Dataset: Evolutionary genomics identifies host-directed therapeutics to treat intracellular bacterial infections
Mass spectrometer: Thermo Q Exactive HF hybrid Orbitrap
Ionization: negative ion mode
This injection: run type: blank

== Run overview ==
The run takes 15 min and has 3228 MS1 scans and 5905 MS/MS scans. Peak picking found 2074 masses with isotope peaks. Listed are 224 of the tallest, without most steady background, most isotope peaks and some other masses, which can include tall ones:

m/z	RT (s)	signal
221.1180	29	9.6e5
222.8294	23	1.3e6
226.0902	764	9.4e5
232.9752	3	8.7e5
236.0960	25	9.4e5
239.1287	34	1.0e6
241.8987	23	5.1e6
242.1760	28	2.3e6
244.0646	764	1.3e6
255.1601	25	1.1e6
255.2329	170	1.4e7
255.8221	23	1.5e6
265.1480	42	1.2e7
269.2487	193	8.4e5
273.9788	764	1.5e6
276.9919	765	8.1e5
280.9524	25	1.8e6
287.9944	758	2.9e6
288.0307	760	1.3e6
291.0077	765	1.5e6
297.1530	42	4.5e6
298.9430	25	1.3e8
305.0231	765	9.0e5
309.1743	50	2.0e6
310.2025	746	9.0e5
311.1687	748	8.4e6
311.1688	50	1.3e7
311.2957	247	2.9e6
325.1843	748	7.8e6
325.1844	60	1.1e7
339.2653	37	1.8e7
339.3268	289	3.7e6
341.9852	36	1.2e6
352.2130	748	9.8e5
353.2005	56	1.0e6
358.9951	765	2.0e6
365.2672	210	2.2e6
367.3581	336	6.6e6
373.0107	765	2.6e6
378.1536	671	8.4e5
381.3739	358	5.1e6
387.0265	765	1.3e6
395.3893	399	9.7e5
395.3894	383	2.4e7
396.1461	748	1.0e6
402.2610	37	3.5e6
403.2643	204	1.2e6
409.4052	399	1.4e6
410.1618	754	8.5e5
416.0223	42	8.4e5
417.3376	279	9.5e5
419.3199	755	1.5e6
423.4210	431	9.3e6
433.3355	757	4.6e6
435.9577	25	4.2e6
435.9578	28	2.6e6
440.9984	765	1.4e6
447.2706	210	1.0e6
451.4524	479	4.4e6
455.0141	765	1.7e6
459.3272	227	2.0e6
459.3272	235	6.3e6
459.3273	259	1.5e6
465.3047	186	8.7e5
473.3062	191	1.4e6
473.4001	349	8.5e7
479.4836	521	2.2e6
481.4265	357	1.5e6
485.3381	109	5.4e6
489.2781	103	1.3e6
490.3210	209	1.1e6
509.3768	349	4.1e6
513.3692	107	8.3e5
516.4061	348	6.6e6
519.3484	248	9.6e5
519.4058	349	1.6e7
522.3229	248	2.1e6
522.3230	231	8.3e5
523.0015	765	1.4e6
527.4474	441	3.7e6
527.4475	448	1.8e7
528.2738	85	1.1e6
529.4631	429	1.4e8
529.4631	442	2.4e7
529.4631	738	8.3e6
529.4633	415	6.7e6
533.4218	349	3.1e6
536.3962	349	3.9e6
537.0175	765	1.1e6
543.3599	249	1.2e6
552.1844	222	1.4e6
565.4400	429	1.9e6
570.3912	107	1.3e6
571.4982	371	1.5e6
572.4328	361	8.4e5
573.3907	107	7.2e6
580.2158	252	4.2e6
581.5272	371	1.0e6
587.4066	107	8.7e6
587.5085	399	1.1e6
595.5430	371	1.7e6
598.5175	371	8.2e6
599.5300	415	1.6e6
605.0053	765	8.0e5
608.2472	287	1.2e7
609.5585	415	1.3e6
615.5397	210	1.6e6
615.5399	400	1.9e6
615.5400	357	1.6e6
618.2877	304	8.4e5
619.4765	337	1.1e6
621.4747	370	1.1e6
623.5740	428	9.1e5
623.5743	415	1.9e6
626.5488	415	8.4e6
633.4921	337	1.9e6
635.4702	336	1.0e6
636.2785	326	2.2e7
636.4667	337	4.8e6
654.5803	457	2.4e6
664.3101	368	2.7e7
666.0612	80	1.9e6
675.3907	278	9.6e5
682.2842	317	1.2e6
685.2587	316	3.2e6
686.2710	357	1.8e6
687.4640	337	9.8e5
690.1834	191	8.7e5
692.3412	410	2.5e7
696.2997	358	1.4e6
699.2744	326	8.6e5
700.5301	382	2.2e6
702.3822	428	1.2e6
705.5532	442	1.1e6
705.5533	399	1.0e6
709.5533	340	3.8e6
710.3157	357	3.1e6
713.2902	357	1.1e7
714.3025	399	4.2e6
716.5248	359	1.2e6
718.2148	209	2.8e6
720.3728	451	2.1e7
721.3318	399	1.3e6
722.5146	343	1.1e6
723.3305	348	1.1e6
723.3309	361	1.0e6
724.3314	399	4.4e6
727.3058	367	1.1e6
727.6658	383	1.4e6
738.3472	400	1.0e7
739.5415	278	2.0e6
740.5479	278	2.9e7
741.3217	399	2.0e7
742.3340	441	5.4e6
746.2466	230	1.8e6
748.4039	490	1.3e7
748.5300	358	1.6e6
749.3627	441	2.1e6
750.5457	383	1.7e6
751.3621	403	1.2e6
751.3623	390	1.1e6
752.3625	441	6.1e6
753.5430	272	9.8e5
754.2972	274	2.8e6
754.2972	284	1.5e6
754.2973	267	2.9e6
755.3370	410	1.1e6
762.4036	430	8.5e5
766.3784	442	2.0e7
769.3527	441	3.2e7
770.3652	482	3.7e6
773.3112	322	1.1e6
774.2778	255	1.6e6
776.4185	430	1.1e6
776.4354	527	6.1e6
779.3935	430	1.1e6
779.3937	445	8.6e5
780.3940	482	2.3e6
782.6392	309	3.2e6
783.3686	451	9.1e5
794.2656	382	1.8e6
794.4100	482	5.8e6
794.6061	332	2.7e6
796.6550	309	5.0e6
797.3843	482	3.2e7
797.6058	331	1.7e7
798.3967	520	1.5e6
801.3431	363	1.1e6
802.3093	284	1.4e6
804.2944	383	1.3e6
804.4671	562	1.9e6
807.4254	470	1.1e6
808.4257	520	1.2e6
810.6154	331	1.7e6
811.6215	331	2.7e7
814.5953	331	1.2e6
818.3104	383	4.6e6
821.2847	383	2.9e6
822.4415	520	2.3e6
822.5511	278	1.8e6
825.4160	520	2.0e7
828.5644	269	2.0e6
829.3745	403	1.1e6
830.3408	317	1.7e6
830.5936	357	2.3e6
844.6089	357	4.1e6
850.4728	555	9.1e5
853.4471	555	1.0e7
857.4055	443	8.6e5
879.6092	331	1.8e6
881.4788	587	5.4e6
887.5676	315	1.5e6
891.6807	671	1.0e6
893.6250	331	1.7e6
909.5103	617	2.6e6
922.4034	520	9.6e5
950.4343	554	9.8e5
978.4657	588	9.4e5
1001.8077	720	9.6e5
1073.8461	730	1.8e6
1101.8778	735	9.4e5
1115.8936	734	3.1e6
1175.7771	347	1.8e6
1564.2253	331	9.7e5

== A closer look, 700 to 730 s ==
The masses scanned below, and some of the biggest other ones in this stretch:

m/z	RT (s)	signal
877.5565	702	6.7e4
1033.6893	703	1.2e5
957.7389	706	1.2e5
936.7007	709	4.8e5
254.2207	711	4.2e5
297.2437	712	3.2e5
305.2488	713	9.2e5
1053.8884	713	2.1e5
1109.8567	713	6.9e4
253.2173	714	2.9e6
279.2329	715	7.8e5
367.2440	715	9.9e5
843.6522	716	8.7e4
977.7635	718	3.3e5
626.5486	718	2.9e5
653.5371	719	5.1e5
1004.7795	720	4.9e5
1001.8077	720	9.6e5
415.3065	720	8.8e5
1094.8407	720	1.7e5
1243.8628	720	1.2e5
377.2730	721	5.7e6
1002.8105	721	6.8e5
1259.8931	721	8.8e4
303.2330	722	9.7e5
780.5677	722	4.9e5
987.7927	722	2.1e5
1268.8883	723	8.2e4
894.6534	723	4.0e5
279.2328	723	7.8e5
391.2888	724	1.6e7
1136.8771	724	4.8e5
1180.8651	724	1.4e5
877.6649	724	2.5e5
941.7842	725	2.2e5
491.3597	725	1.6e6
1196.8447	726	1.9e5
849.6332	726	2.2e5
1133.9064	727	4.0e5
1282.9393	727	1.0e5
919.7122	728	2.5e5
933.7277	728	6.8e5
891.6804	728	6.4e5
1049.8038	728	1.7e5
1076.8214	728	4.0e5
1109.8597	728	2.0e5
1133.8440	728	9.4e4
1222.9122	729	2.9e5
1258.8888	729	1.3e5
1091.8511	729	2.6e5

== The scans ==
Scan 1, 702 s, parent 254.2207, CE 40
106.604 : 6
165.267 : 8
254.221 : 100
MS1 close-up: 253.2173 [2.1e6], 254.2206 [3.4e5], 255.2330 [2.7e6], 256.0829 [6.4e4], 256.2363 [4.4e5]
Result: Ion formula probably C16H29O2-. The selected precursor is its M+1 isotope peak.

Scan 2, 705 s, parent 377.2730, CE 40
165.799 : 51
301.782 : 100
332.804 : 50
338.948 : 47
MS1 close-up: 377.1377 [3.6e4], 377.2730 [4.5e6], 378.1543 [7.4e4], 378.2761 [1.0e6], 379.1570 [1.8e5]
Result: Ion formula probably C20H41O4S-. Another ion of the same compound would help confirm this. Some main peaks are unassigned, so the spectrum may be mixed.

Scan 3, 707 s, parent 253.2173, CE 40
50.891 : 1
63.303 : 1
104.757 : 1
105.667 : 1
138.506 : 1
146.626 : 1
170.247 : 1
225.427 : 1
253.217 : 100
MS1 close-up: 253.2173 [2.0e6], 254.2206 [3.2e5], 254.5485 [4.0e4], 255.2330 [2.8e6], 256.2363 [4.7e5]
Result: The ion is C16H29O2-. This scan alone may not settle the call.

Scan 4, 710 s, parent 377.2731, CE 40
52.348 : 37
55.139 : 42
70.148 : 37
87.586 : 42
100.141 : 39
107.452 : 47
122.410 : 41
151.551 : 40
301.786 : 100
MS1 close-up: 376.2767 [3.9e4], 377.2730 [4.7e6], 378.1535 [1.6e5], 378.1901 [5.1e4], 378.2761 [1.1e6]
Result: Ion formula probably C20H41O4S-. Another ion of the same compound would help confirm this. Some main peaks are unassigned, so the spectrum may be mixed.

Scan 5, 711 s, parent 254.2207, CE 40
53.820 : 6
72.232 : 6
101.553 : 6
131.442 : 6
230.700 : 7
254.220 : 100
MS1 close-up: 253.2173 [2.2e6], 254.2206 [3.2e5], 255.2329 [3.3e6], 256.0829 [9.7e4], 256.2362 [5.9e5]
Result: Ion formula probably C16H29O2-. The selected precursor is its M+1 isotope peak.

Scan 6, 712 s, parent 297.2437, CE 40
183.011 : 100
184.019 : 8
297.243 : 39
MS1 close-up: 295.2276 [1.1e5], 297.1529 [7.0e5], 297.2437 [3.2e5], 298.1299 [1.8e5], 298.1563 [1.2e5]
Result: Likely formula C18H34O3 ([M-H]-, ion C18H33O3-). The spectrum may be mixed.

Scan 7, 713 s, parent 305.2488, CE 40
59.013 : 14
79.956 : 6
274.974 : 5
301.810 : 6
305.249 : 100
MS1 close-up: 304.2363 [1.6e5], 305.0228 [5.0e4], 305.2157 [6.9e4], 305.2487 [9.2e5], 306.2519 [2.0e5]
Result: Ion formula probably C20H33O2-.

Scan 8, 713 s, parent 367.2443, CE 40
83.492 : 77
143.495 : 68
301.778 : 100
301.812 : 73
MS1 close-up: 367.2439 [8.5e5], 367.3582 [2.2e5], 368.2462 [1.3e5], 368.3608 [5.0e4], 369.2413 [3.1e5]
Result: Ion formula probably C19H40ClO2S-. Another ion of the same compound would help confirm this.

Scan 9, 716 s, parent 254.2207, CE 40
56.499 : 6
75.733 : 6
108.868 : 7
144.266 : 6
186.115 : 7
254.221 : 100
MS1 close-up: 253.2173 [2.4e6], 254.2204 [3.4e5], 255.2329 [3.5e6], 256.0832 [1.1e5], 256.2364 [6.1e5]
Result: Ion formula probably C16H29O2-. The selected precursor is its M+1 isotope peak.

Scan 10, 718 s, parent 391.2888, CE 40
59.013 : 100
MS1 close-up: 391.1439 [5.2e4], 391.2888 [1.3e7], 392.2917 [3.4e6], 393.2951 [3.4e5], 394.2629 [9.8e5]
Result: Ion formula probably C21H43O4S-. Another ion of the same compound would help confirm this.

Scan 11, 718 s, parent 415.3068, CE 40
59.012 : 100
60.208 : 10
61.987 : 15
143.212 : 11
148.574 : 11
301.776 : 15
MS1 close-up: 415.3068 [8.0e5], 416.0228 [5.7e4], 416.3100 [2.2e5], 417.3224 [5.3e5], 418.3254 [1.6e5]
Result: Ion formula probably C23H43O6-. This scan alone may not settle the call.

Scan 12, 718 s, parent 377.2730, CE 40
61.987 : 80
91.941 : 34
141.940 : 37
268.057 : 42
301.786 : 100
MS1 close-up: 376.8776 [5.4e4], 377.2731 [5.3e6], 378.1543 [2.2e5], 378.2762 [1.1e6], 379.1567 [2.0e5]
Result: Ion formula probably C20H41O4S-. Another ion of the same compound would help confirm this. Some main peaks are unassigned, so the spectrum may be mixed.

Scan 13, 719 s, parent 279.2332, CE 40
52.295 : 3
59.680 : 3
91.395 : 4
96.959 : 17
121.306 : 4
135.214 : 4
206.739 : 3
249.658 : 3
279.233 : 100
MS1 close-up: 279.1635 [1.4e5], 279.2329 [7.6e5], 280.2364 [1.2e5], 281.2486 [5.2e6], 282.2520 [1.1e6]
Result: The ion is C18H31O2-. This scan alone may not settle the call.

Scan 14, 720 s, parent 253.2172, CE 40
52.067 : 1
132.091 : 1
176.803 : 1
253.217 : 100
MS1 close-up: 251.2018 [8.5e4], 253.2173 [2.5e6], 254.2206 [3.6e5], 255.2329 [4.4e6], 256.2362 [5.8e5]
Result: Ion formula probably C16H29O2-.

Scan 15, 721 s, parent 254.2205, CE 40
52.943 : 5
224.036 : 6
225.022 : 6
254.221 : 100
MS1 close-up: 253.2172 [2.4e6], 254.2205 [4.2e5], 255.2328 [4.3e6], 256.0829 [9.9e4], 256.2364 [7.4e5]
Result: Ion formula probably C16H29O2-. The selected precursor is its M+1 isotope peak.

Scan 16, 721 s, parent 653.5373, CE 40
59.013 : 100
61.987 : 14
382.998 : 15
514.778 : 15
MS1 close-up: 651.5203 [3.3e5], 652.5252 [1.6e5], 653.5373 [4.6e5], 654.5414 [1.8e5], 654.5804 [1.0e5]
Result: Reads as inorganic or metal-containing ion. This scan alone may not settle the call.

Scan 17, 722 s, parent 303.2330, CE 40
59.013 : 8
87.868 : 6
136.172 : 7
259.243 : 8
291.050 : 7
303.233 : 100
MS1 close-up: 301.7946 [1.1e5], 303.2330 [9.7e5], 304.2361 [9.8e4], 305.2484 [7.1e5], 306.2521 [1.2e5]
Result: Neutral losses: CO2 to 259.243. Likely formula C20H32O2 ([M-H]-, ion C20H31O2-).

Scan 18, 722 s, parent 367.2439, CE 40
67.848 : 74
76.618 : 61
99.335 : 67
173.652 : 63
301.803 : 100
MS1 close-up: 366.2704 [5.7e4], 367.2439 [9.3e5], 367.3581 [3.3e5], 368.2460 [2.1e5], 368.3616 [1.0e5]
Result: Ion formula probably C19H40ClO2S-. Another ion of the same compound would help confirm this.

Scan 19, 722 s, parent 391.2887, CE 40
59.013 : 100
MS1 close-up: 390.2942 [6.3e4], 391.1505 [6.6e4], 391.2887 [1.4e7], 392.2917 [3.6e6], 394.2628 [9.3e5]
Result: Ion formula probably C21H43O4S-. Another ion of the same compound would help confirm this.

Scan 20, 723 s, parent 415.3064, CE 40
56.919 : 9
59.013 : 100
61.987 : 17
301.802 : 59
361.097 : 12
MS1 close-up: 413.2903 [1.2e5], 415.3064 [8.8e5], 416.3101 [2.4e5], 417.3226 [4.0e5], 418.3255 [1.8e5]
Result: Ion formula probably C23H43O6-. This scan alone may not settle the call.

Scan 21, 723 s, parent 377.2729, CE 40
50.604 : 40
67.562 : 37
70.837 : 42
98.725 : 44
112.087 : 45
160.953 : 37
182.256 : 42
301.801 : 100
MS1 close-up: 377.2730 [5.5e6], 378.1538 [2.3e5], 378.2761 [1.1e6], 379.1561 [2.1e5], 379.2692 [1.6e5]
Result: Ion formula probably C20H41O4S-. Another ion of the same compound would help confirm this. Some main peaks are unassigned, so the spectrum may be mixed.

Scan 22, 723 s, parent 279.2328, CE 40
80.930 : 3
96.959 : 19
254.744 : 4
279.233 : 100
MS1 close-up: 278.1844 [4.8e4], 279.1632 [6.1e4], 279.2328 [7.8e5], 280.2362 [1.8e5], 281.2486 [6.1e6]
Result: Ion formula probably C18H31O2-.

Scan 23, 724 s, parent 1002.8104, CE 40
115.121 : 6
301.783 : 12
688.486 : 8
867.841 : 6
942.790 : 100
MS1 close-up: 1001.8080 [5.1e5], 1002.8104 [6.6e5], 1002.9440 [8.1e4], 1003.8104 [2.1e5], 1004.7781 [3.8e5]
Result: Neutral losses: C2H4O2 to 942.790. Fragments: 942.790 C55H109NO8P-, 867.841 C55H111O6-. Likely the lipid PE 50:0 (C55H110NO8P, [M+CH3COO]-).

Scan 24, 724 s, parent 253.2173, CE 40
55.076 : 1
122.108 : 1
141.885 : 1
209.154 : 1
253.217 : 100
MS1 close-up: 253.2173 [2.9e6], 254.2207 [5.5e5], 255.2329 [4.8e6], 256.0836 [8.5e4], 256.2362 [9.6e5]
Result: Likely formula C16H30O2 ([M-H]-, ion C16H29O2-).

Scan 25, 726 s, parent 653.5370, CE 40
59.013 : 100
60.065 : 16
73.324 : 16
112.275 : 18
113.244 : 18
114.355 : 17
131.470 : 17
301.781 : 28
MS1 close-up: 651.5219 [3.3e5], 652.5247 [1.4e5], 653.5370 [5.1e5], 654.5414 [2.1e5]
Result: Reads as inorganic or metal-containing ion. This scan alone may not settle the call.

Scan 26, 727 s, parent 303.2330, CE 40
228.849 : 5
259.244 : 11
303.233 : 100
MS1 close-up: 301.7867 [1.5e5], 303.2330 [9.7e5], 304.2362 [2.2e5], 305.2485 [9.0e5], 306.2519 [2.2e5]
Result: Neutral losses: CO2 to 259.244. The ion is C20H31O2-. This scan alone may not settle the call.

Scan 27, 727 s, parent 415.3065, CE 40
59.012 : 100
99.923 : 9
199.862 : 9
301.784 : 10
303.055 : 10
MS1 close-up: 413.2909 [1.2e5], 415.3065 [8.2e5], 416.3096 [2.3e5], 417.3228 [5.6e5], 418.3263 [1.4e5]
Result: Ion formula probably C23H43O6-.

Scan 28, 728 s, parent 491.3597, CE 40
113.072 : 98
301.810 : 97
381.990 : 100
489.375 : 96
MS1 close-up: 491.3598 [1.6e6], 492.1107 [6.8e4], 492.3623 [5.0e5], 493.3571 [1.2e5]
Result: Ion formula probably C26H51O8-. This scan alone may not settle the call. Some main peaks are unassigned, so the spectrum may be mixed.

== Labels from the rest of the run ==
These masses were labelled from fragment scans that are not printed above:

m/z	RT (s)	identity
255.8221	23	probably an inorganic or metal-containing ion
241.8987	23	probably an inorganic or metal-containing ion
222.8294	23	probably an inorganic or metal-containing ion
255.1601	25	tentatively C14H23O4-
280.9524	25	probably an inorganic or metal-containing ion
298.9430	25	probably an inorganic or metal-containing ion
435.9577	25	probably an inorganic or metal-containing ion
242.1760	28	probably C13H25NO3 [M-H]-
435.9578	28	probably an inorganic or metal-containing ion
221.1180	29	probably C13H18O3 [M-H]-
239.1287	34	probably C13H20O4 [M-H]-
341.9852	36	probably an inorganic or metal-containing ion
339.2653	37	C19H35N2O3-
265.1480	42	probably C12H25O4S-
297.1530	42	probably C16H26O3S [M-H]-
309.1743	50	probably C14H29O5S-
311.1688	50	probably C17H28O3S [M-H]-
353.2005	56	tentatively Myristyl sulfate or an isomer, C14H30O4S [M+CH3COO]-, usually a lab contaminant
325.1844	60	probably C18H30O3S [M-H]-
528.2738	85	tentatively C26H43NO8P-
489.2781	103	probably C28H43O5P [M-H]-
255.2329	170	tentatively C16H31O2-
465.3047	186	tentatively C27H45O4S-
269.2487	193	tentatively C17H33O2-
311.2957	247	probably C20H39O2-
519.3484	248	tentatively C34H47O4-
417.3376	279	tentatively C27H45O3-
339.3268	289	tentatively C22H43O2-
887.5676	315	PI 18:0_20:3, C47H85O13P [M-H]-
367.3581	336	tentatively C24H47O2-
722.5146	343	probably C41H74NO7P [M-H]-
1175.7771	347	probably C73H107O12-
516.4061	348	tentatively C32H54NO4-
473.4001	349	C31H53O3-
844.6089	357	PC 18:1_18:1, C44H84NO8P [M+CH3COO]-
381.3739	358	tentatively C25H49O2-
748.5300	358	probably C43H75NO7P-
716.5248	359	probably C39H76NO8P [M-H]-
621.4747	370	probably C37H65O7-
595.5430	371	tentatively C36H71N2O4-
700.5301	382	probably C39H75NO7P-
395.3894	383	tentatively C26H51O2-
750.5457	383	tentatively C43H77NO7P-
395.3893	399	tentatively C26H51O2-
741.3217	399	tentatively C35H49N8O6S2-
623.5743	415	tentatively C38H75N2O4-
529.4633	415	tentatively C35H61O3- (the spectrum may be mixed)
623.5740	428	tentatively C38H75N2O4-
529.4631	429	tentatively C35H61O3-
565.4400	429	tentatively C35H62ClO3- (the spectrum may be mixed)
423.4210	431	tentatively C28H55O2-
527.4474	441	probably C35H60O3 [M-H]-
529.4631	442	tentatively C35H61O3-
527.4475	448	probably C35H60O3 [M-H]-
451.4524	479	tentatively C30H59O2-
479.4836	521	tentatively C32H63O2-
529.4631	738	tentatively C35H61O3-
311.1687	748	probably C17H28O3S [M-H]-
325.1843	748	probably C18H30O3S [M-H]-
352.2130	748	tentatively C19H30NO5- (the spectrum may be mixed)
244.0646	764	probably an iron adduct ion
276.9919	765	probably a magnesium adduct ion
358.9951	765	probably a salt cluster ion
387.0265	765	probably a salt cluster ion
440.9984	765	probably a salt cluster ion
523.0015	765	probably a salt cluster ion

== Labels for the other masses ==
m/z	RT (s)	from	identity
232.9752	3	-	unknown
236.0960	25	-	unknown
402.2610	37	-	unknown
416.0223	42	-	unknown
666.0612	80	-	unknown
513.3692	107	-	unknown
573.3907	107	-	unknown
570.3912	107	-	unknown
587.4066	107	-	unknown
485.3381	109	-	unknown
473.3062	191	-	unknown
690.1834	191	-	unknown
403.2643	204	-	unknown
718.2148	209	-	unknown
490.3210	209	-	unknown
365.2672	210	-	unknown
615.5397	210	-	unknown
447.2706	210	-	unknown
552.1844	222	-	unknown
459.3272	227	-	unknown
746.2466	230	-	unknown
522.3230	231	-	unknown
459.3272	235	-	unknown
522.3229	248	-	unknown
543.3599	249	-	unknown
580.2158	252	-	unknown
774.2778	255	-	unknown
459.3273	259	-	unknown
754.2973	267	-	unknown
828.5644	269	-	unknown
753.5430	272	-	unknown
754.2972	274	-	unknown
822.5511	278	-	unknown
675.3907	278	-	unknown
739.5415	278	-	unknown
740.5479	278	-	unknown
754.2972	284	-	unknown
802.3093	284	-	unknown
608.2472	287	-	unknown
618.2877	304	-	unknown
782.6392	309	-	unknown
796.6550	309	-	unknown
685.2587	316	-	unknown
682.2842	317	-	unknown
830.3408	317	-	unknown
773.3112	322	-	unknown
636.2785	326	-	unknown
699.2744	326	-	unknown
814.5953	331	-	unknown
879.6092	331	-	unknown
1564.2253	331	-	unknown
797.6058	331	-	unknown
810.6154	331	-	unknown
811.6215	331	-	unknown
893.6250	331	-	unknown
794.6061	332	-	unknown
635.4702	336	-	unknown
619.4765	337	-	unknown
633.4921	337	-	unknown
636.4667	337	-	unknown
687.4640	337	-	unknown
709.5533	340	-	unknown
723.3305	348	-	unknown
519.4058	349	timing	probably [M+HCOO]- of the molecule that gives 473.4001 (C31H54O3)
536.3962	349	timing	probably [M+NO3]- of the molecule that gives 473.4001 (C31H54O3)
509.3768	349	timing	probably [M+Cl]- of the molecule that gives 473.4001 (C31H54O3)
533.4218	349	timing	probably [M+CH3COO]- of the molecule that gives 473.4001 (C31H54O3)
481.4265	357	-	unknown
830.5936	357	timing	probably [M+HCOO]- of the molecule that gives 844.6089 (PC 18:1_18:1)
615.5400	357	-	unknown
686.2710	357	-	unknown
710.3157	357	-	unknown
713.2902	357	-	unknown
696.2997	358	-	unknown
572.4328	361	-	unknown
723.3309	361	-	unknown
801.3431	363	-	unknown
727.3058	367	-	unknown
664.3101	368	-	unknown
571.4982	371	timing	probably [M+Cl]- of the molecule that gives 595.5430 (tentatively C34H68N2O2)
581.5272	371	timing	probably [M+HCOO]- of the molecule that gives 595.5430 (tentatively C34H68N2O2)
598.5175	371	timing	probably [M+NO3]- of the molecule that gives 595.5430 (tentatively C34H68N2O2)
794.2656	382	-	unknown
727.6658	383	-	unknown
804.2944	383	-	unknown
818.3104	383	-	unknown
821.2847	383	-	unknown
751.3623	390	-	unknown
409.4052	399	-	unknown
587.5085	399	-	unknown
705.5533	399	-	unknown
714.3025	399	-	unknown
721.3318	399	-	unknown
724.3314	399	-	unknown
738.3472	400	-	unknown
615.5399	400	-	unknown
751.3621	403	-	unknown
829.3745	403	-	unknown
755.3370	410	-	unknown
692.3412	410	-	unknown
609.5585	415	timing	probably [M+HCOO]- of the molecule that gives 623.5743 (tentatively C36H72N2O2)
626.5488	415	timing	probably [M+NO3]- of the molecule that gives 623.5743 (tentatively C36H72N2O2)
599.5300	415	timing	probably [M+Cl]- of the molecule that gives 623.5743 (tentatively C36H72N2O2)
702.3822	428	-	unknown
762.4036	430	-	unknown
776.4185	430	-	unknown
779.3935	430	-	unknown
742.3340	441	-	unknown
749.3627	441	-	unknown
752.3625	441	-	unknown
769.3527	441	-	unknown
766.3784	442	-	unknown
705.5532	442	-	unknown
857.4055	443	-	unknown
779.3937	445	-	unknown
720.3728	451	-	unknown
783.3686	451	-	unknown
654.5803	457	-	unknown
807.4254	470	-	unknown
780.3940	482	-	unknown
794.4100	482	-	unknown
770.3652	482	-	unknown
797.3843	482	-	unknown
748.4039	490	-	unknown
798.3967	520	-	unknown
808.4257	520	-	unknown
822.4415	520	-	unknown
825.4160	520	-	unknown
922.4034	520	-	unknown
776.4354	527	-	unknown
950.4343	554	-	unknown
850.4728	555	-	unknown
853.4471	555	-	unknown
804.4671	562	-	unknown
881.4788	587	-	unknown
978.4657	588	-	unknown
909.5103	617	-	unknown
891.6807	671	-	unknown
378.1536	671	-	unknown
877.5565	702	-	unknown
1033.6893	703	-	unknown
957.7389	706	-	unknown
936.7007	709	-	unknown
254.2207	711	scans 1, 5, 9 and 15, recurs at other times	perhaps an isotope peak of C16H29O2- (perhaps background, or a peak's tail)
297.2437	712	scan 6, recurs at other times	probably C18H34O3 [M-H]- (the spectrum may be mixed) (perhaps background, or a peak's tail)
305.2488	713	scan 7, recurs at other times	tentatively C20H33O2- (perhaps background, or a peak's tail)
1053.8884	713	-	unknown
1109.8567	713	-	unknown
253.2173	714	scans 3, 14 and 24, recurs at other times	probably C16H30O2 [M-H]- (perhaps background, or a peak's tail)
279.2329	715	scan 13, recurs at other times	probably C18H31O2- (perhaps background, or a peak's tail)
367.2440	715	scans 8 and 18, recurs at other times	tentatively C19H40ClO2S- (perhaps background, or a peak's tail)
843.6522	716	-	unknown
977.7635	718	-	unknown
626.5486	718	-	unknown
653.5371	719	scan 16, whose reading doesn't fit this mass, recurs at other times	unknown (perhaps background, or a peak's tail)
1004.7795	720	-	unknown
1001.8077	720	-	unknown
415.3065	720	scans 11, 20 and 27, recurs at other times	tentatively C23H43O6- (perhaps background, or a peak's tail)
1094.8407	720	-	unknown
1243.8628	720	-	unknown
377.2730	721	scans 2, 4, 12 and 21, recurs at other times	tentatively C20H41O4S- (the spectrum may be mixed) (perhaps background, or a peak's tail)
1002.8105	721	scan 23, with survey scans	probably an isotope peak of 1001.8077, and not the ion that its scan alone suggests
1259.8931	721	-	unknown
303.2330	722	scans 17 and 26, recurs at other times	probably C20H32O2 [M-H]- (perhaps background, or a peak's tail)
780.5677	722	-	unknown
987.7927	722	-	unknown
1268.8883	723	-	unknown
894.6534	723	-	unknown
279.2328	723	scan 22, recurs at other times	tentatively C18H31O2- (perhaps background, or a peak's tail)
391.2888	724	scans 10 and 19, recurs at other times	tentatively C21H43O4S- (perhaps background, or a peak's tail)
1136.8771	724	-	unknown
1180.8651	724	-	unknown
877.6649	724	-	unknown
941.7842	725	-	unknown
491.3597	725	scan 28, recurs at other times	tentatively C26H51O8- (the spectrum may be mixed) (perhaps background, or a peak's tail)
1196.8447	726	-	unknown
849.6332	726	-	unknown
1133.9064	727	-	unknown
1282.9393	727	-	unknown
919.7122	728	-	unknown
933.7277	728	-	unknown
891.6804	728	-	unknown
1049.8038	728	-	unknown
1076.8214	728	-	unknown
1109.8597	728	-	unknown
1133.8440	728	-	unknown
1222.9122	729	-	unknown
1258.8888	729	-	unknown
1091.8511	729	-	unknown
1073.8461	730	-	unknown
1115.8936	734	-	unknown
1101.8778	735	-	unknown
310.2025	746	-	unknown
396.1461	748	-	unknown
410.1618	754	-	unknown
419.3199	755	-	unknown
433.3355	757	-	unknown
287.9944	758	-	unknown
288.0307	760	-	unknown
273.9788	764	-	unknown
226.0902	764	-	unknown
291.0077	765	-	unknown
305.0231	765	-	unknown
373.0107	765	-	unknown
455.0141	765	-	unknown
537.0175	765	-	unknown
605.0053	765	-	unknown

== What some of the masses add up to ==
- At 349 s, 5 masses probably come from one molecule, C31H54O3: 473.4001 [M-H]-, 519.4058 [M+HCOO]-, 533.4218 [M+CH3COO]-, 509.3768 [M+Cl]- and 536.3962 [M+NO3]-.
- At 357 s, 2 masses probably come from one molecule, PC 18:1_18:1 (C44H84NO8P): 844.6089 [M+CH3COO]- and 830.5936 [M+HCOO]-.
- At 371 s, 4 masses probably come from one molecule, C34H68N2O2: 595.5430 [M+CH3COO]-, 581.5272 [M+HCOO]-, 571.4982 [M+Cl]- and 598.5175 [M+NO3]-.
- At 415 s, 4 masses probably come from one molecule, C36H72N2O2: 623.5743 [M+CH3COO]-, 609.5585 [M+HCOO]-, 599.5300 [M+Cl]- and 626.5488 [M+NO3]-.